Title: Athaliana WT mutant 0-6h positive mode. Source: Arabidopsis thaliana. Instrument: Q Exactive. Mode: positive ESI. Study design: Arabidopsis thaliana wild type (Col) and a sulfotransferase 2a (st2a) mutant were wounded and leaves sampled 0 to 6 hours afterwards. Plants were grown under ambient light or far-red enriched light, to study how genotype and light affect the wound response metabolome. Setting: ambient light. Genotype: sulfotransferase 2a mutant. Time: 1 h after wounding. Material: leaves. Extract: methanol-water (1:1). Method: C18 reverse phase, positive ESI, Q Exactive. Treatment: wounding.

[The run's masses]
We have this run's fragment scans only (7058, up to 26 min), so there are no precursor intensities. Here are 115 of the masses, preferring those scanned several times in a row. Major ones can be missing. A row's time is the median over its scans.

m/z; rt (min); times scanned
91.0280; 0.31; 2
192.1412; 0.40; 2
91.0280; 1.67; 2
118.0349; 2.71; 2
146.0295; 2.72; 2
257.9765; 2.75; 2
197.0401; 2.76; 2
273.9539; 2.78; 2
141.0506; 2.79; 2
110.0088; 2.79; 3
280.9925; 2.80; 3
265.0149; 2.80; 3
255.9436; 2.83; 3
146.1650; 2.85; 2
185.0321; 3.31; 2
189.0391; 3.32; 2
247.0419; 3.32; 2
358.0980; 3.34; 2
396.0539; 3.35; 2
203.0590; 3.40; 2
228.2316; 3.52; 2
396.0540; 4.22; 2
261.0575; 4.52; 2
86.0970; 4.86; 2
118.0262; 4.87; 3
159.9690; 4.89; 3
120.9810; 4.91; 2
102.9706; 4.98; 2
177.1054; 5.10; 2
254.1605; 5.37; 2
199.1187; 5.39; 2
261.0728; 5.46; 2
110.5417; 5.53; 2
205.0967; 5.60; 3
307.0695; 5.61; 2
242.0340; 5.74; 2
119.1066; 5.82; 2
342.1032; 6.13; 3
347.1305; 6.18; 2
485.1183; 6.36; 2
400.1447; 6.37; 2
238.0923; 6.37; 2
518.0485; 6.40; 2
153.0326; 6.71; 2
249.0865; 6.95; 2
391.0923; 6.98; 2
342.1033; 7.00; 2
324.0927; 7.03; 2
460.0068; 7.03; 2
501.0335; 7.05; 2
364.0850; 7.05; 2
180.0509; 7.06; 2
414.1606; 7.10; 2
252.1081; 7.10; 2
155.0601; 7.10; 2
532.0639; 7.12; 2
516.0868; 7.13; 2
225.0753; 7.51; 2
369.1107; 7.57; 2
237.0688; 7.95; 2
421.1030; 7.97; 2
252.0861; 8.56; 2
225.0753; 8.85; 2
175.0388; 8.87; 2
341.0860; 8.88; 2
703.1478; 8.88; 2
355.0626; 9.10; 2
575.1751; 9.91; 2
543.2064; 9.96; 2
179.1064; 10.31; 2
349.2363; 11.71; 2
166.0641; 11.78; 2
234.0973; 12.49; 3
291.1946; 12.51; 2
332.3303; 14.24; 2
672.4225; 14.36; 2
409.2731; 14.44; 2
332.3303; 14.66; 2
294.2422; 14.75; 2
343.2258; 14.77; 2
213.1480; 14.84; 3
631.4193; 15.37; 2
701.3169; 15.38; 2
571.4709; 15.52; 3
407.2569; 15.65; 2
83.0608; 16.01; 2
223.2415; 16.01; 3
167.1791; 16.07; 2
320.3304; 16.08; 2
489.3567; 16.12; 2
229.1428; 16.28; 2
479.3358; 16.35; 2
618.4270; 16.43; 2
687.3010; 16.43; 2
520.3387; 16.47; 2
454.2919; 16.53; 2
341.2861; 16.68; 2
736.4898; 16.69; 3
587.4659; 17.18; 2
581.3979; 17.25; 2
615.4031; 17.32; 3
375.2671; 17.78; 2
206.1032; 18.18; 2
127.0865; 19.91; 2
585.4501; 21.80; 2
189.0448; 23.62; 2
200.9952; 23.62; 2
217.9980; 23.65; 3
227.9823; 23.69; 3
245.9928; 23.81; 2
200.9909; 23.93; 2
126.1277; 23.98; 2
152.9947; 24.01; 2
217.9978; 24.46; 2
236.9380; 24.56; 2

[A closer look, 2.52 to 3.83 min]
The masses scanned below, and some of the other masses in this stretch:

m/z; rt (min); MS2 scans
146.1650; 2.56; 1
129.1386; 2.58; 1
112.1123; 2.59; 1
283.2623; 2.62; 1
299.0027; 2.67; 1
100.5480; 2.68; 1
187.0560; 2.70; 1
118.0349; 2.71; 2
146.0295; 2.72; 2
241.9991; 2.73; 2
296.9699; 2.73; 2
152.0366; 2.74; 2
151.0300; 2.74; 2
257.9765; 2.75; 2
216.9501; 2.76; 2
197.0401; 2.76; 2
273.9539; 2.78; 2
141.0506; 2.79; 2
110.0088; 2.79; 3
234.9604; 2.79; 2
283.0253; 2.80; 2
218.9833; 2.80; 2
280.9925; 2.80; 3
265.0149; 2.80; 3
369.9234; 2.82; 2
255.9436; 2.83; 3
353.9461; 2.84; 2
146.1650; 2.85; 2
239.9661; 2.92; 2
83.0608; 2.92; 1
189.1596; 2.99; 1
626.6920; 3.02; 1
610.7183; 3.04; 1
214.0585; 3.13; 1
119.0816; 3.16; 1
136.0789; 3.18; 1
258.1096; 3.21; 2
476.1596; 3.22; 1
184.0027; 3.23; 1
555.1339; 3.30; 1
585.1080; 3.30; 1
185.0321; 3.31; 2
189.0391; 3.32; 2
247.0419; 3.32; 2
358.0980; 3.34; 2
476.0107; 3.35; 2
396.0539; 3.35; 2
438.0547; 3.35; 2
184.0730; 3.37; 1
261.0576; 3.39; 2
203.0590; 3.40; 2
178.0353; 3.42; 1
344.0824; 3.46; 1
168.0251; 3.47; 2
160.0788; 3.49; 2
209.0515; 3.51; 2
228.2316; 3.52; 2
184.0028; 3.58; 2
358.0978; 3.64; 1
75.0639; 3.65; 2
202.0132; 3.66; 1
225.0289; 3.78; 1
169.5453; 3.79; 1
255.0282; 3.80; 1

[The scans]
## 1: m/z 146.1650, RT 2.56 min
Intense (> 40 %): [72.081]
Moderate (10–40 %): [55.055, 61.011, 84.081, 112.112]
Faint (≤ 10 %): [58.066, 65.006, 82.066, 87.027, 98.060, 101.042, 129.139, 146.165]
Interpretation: Level 2: spermidine | C7H19N3 | [M+H]+ | C(N)CCCNCCCN.
Assigned peaks: 146.165 precursor; 129.139 C7H17N2+; 72.081 C4H10N+ (*CCCCN); 58.066 C3H8N+; 55.055 C4H7+

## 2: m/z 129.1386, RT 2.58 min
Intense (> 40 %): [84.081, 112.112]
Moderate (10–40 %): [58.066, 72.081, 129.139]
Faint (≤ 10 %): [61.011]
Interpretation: Elutes with scan 1, and the two masses fit one molecule, C7H19N3, as [M+H]+ there and [M+H-NH3]+ here. That would make the ion C7H17N2+.
Assigned peaks: 129.139 precursor; 112.112 C7H14N+; 84.081 C5H10N+; 72.081 C4H10N+; 58.066 C3H8N+
Structure candidates for C7H16N2 [M+H]+, most likely first: 3-pyrrolidin-1-ylpropan-1-amine, NCCCN1CCCC1, p=0.12; none of these, p=0.88

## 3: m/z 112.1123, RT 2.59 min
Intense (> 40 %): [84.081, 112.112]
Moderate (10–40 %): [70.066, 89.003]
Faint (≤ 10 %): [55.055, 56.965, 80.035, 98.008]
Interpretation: Ion formula C7H14N+; adduct and structure open. Possibly formed in the source. (p = 0.96).
Assigned peaks: 112.112 precursor; 84.081 C5H10N+; 70.066 C4H8N+; 55.055 C4H7+

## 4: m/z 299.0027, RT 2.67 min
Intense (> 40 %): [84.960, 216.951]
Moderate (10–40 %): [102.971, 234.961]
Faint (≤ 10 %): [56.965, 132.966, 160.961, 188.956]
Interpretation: Likely inorganic or metal-containing ion. (p = 0.80)

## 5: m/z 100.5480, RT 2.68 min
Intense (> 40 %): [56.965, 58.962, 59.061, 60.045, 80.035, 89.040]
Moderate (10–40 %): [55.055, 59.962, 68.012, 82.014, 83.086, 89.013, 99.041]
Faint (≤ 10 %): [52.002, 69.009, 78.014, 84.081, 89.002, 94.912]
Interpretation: No confident formula. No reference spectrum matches.

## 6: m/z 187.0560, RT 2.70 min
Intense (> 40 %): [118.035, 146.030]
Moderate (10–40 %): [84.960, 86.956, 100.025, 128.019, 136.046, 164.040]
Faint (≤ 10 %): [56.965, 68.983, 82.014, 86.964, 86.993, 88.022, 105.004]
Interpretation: Probably not a sample metabolite as such: magnesium adduct ion, MgC5H11N2O4+. (p = 0.79)

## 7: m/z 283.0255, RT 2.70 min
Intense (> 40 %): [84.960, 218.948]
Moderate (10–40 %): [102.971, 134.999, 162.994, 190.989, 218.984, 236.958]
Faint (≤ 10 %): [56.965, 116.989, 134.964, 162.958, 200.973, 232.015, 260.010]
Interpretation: Likely inorganic or metal-containing ion. (p = 0.80)

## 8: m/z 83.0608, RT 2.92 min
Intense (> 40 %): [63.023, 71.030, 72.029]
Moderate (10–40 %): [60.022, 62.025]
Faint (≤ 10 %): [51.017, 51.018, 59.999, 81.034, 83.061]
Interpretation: No confident formula. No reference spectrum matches.

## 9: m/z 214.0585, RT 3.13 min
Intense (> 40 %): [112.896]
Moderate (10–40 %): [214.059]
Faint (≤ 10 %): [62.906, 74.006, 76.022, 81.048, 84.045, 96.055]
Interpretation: Ion formula C6H13KN3O3+; adduct and structure open. This ion alone may not settle the call. Much of the strong signal is not assigned to this ion.

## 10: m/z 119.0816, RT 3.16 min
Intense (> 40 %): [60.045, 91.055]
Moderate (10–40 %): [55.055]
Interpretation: Best ion formula, uncertain: C4H11N2O2+.

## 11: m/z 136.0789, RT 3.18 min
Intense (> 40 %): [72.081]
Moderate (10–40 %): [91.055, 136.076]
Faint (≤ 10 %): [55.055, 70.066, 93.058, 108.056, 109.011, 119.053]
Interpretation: Ion formula C5H14NOS+; adduct and structure open. This ion alone may not settle the call. (p = 0.97).
Assigned peaks: 119.053 C5H11OS+; 55.055 C4H7+

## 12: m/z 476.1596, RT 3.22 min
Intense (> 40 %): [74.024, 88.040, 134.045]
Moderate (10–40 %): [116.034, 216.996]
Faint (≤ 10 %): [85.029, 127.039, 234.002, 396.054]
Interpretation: Fragments with one fitting formula: 127.039 C6H7O3+, 116.034 C4H6NO3+, 88.040 C3H6NO2+, 85.029 C4H5O2+, 74.024 C2H4NO2+. No confident formula. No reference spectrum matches.

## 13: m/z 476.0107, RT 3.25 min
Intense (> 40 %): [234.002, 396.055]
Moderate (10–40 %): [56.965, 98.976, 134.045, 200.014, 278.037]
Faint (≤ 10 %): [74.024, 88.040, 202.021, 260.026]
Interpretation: C12H23NO10S3, [M+K]+: Glucoraphanin or an isomer (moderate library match). CS(=O)CCCCC(=NOS(=O)(=O)O)SC1OC(CO)C(O)C(O)C1O.
Assigned peaks: 396.055 C12H23KNO7S2+; 278.037 C6H16NO7S2+; 260.026 C6H14NO6S2+; 200.014 C6H11KNO2S+

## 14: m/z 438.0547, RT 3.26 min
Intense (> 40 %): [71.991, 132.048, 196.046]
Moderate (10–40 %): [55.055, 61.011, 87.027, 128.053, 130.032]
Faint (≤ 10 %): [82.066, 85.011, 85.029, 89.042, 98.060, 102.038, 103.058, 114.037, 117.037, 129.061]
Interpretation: Appears at about the same time as scan 13, and together they fit one molecule, C12H23NO10S3, as [M+K]+ there and [M+H]+ here. [M+H]+ of Glucoraphanin (C12H23NO10S3); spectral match. CS(=O)CCCCC(=NOS(=O)(=O)O)SC1OC(CO)C(O)C(O)C1O. (Organic oxygen compounds / Organooxygen compounds).
Assigned peaks: 132.048 C5H10NOS+; 130.032 C5H8NOS+; 128.053 C6H10NS+; 117.037 C5H9OS+; 114.037 C5H8NS+; 103.058 C5H11S+; 102.038 C4H8NS+; 98.060 C5H8NO+; 89.042 C4H9S+; 87.027 C4H7S+; 85.029 C4H5O2+; 85.011 C4H5S+; 82.066 C5H8N+; 71.991 C2H2NS+; 61.011 C2H5S+; 55.055 C4H7+

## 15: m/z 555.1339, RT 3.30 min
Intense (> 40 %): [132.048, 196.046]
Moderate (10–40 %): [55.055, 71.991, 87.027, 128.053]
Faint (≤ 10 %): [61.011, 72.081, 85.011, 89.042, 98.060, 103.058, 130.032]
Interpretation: Fragments with one fitting formula: 72.081 C4H10N+, 55.055 C4H7+. No confident formula. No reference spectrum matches.

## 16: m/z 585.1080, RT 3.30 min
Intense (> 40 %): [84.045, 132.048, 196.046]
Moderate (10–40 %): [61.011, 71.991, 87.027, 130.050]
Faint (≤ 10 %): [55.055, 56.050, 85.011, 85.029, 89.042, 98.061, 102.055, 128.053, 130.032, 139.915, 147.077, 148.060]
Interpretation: Fragments with one fitting formula: 130.050 C5H8NO3+, 102.055 C4H8NO2+, 84.045 C4H6NO+, 55.055 C4H7+. No confident formula. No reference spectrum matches.

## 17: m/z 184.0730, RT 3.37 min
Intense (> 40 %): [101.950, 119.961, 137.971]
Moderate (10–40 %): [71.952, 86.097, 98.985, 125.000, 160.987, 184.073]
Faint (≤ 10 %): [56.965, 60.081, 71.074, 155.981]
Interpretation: Ion formula C5H15NO4P+; adduct and structure open. Much of the strong signal is not assigned to this ion.

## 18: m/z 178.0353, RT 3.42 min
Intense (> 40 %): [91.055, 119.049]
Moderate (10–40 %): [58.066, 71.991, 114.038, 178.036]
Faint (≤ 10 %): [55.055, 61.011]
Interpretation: C6H11NOS2, seen as [M+H]+; assigned to sulforaphane, C[S+]([O-])CCCCN=C=S. Much of the strong signal is not assigned to this ion.

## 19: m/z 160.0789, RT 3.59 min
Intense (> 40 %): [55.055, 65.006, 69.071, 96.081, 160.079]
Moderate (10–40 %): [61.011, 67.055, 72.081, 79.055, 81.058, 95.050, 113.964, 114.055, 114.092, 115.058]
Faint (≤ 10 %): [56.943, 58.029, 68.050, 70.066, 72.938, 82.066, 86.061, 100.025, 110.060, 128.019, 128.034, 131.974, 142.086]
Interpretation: Tentatively 6-methylsulfinylhexanenitrile, C[S+]([O-])CCCCCC#N (C7H13NOS, [M+H]+). (p = 0.54).
Assigned peaks: 160.079 precursor; 115.058 C6H11S+; 114.092 C6H12NO+; 110.060 C6H8NO+; 96.081 C6H10N+; 95.050 C6H7O+; 86.061 C4H8NO+; 82.066 C5H8N+; 79.055 C6H7+; 72.081 C4H10N+; 70.066 C4H8N+; 69.071 C5H9+; 68.050 C4H6N+; 67.055 C5H7+; 65.006 CH5OS+; 61.011 C2H5S+; 58.029 C2H4NO+; 55.055 C4H7+
Structure candidates for C7H13NOS [M+H]+, most likely first: 6-methylsulfinylhexanenitrile, C[S+]([O-])CCCCCC#N, p=0.54; 6-(methylthio)hexanenitrile oxide, CSCCCCCC#[N+][O-], p=0.09; none of these, p=0.37

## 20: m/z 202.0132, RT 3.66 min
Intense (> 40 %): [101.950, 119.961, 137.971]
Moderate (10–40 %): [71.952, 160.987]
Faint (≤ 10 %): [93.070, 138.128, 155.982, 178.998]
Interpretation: Likely inorganic or metal-containing ion. (p = 0.80)

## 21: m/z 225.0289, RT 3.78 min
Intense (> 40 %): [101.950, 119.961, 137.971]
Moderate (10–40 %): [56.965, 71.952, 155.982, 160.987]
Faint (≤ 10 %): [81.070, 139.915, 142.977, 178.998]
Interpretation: Likely inorganic or metal-containing ion. (p = 0.80)

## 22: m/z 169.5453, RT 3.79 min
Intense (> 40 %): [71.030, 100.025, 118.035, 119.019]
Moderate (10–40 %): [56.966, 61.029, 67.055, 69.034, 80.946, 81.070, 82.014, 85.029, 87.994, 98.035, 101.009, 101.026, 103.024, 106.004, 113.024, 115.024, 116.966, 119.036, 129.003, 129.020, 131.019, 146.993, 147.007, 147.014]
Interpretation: No confident formula. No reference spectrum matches.

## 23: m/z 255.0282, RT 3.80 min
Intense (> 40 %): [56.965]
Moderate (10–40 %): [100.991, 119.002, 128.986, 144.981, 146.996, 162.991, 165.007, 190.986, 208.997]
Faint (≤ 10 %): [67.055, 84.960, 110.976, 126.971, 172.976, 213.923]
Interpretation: Probably not a sample metabolite as such: calcium adduct ion, CaC8H11N2O5+. (p = 0.84)

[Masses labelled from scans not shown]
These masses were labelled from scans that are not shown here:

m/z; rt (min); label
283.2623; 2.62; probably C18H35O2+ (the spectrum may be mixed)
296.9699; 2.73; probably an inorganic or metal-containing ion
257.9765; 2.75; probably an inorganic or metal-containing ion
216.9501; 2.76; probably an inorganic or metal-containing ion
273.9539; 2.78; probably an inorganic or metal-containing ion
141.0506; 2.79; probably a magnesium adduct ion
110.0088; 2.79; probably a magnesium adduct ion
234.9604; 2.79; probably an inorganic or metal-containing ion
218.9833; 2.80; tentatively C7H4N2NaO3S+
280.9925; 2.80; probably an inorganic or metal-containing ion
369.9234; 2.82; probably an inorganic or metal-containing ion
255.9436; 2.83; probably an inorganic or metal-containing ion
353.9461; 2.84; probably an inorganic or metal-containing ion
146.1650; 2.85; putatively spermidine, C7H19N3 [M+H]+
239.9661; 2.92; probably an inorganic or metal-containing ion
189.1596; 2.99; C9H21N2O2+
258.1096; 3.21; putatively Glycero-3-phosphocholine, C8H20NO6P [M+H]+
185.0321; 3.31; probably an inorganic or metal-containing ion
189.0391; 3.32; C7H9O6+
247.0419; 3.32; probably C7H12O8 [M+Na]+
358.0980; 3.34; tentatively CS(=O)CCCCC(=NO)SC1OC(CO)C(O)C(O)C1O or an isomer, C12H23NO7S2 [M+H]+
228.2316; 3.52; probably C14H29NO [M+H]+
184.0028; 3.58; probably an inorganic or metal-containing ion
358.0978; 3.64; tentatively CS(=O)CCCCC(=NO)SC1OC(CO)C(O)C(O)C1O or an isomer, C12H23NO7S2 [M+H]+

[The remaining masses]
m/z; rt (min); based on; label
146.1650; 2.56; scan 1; putatively spermidine, C7H19N3 [M+H]+
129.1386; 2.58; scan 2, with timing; probably [M+H-NH3]+ of the molecule that gives 146.1650 (putatively spermidine)
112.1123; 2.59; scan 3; C7H14N+
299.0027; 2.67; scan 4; probably an inorganic or metal-containing ion
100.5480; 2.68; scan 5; unknown
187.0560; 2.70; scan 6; probably a magnesium adduct ion
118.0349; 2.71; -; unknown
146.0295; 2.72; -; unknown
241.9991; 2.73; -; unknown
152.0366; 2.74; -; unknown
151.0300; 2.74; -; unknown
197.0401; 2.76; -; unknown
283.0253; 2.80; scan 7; probably an inorganic or metal-containing ion
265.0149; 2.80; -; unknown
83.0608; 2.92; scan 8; unknown
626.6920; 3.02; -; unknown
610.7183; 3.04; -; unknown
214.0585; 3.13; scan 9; probably C6H13KN3O3+ (the spectrum may be mixed)
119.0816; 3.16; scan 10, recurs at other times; tentatively C4H11N2O2+ (perhaps background, or a peak's tail)
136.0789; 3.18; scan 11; probably C5H14NOS+
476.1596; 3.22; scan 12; unknown
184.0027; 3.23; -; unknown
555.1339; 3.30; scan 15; unknown
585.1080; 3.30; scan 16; unknown
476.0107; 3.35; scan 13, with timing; probably [M+K]+ of the molecule that gives 438.0547 (putatively Glucoraphanin)
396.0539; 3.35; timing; probably [M+K]+ of the molecule that gives 358.0980 (tentatively CS(=O)CCCCC(=NO)SC1OC(CO)C(O)C(O)C1O or an isomer)
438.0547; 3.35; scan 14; putatively Glucoraphanin, C12H23NO10S3 [M+H]+
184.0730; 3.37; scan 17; probably C5H15NO4P+ (the spectrum may be mixed)
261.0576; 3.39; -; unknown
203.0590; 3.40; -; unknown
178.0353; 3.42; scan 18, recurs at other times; likely sulforaphane, C6H11NOS2 [M+H]+ (the spectrum may be mixed) (perhaps background, or a peak's tail)
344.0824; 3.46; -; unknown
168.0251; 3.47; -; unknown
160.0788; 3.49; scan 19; tentatively 6-methylsulfinylhexanenitrile, C7H13NOS [M+H]+
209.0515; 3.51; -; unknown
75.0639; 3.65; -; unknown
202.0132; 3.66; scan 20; probably an inorganic or metal-containing ion
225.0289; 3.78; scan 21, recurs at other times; probably an inorganic or metal-containing ion (perhaps background, or a peak's tail)
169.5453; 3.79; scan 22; unknown
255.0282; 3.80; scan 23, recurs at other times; probably a calcium adduct ion (perhaps background, or a peak's tail)

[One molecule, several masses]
- At 2.56 min, 2 masses probably come from one molecule, putatively spermidine (C7H19N3): 146.1650 [M+H]+ and 129.1386 [M+H-NH3]+.
- At 3.34 min, 2 masses probably come from one molecule, tentatively CS(=O)CCCCC(=NO)SC1OC(CO)C(O)C(O)C1O or an isomer (C12H23NO7S2): 358.0980 [M+H]+ and 396.0539 [M+K]+.
- At 3.35 min, 2 masses probably come from one molecule, putatively Glucoraphanin (C12H23NO10S3): 438.0547 [M+H]+ and 476.0107 [M+K]+.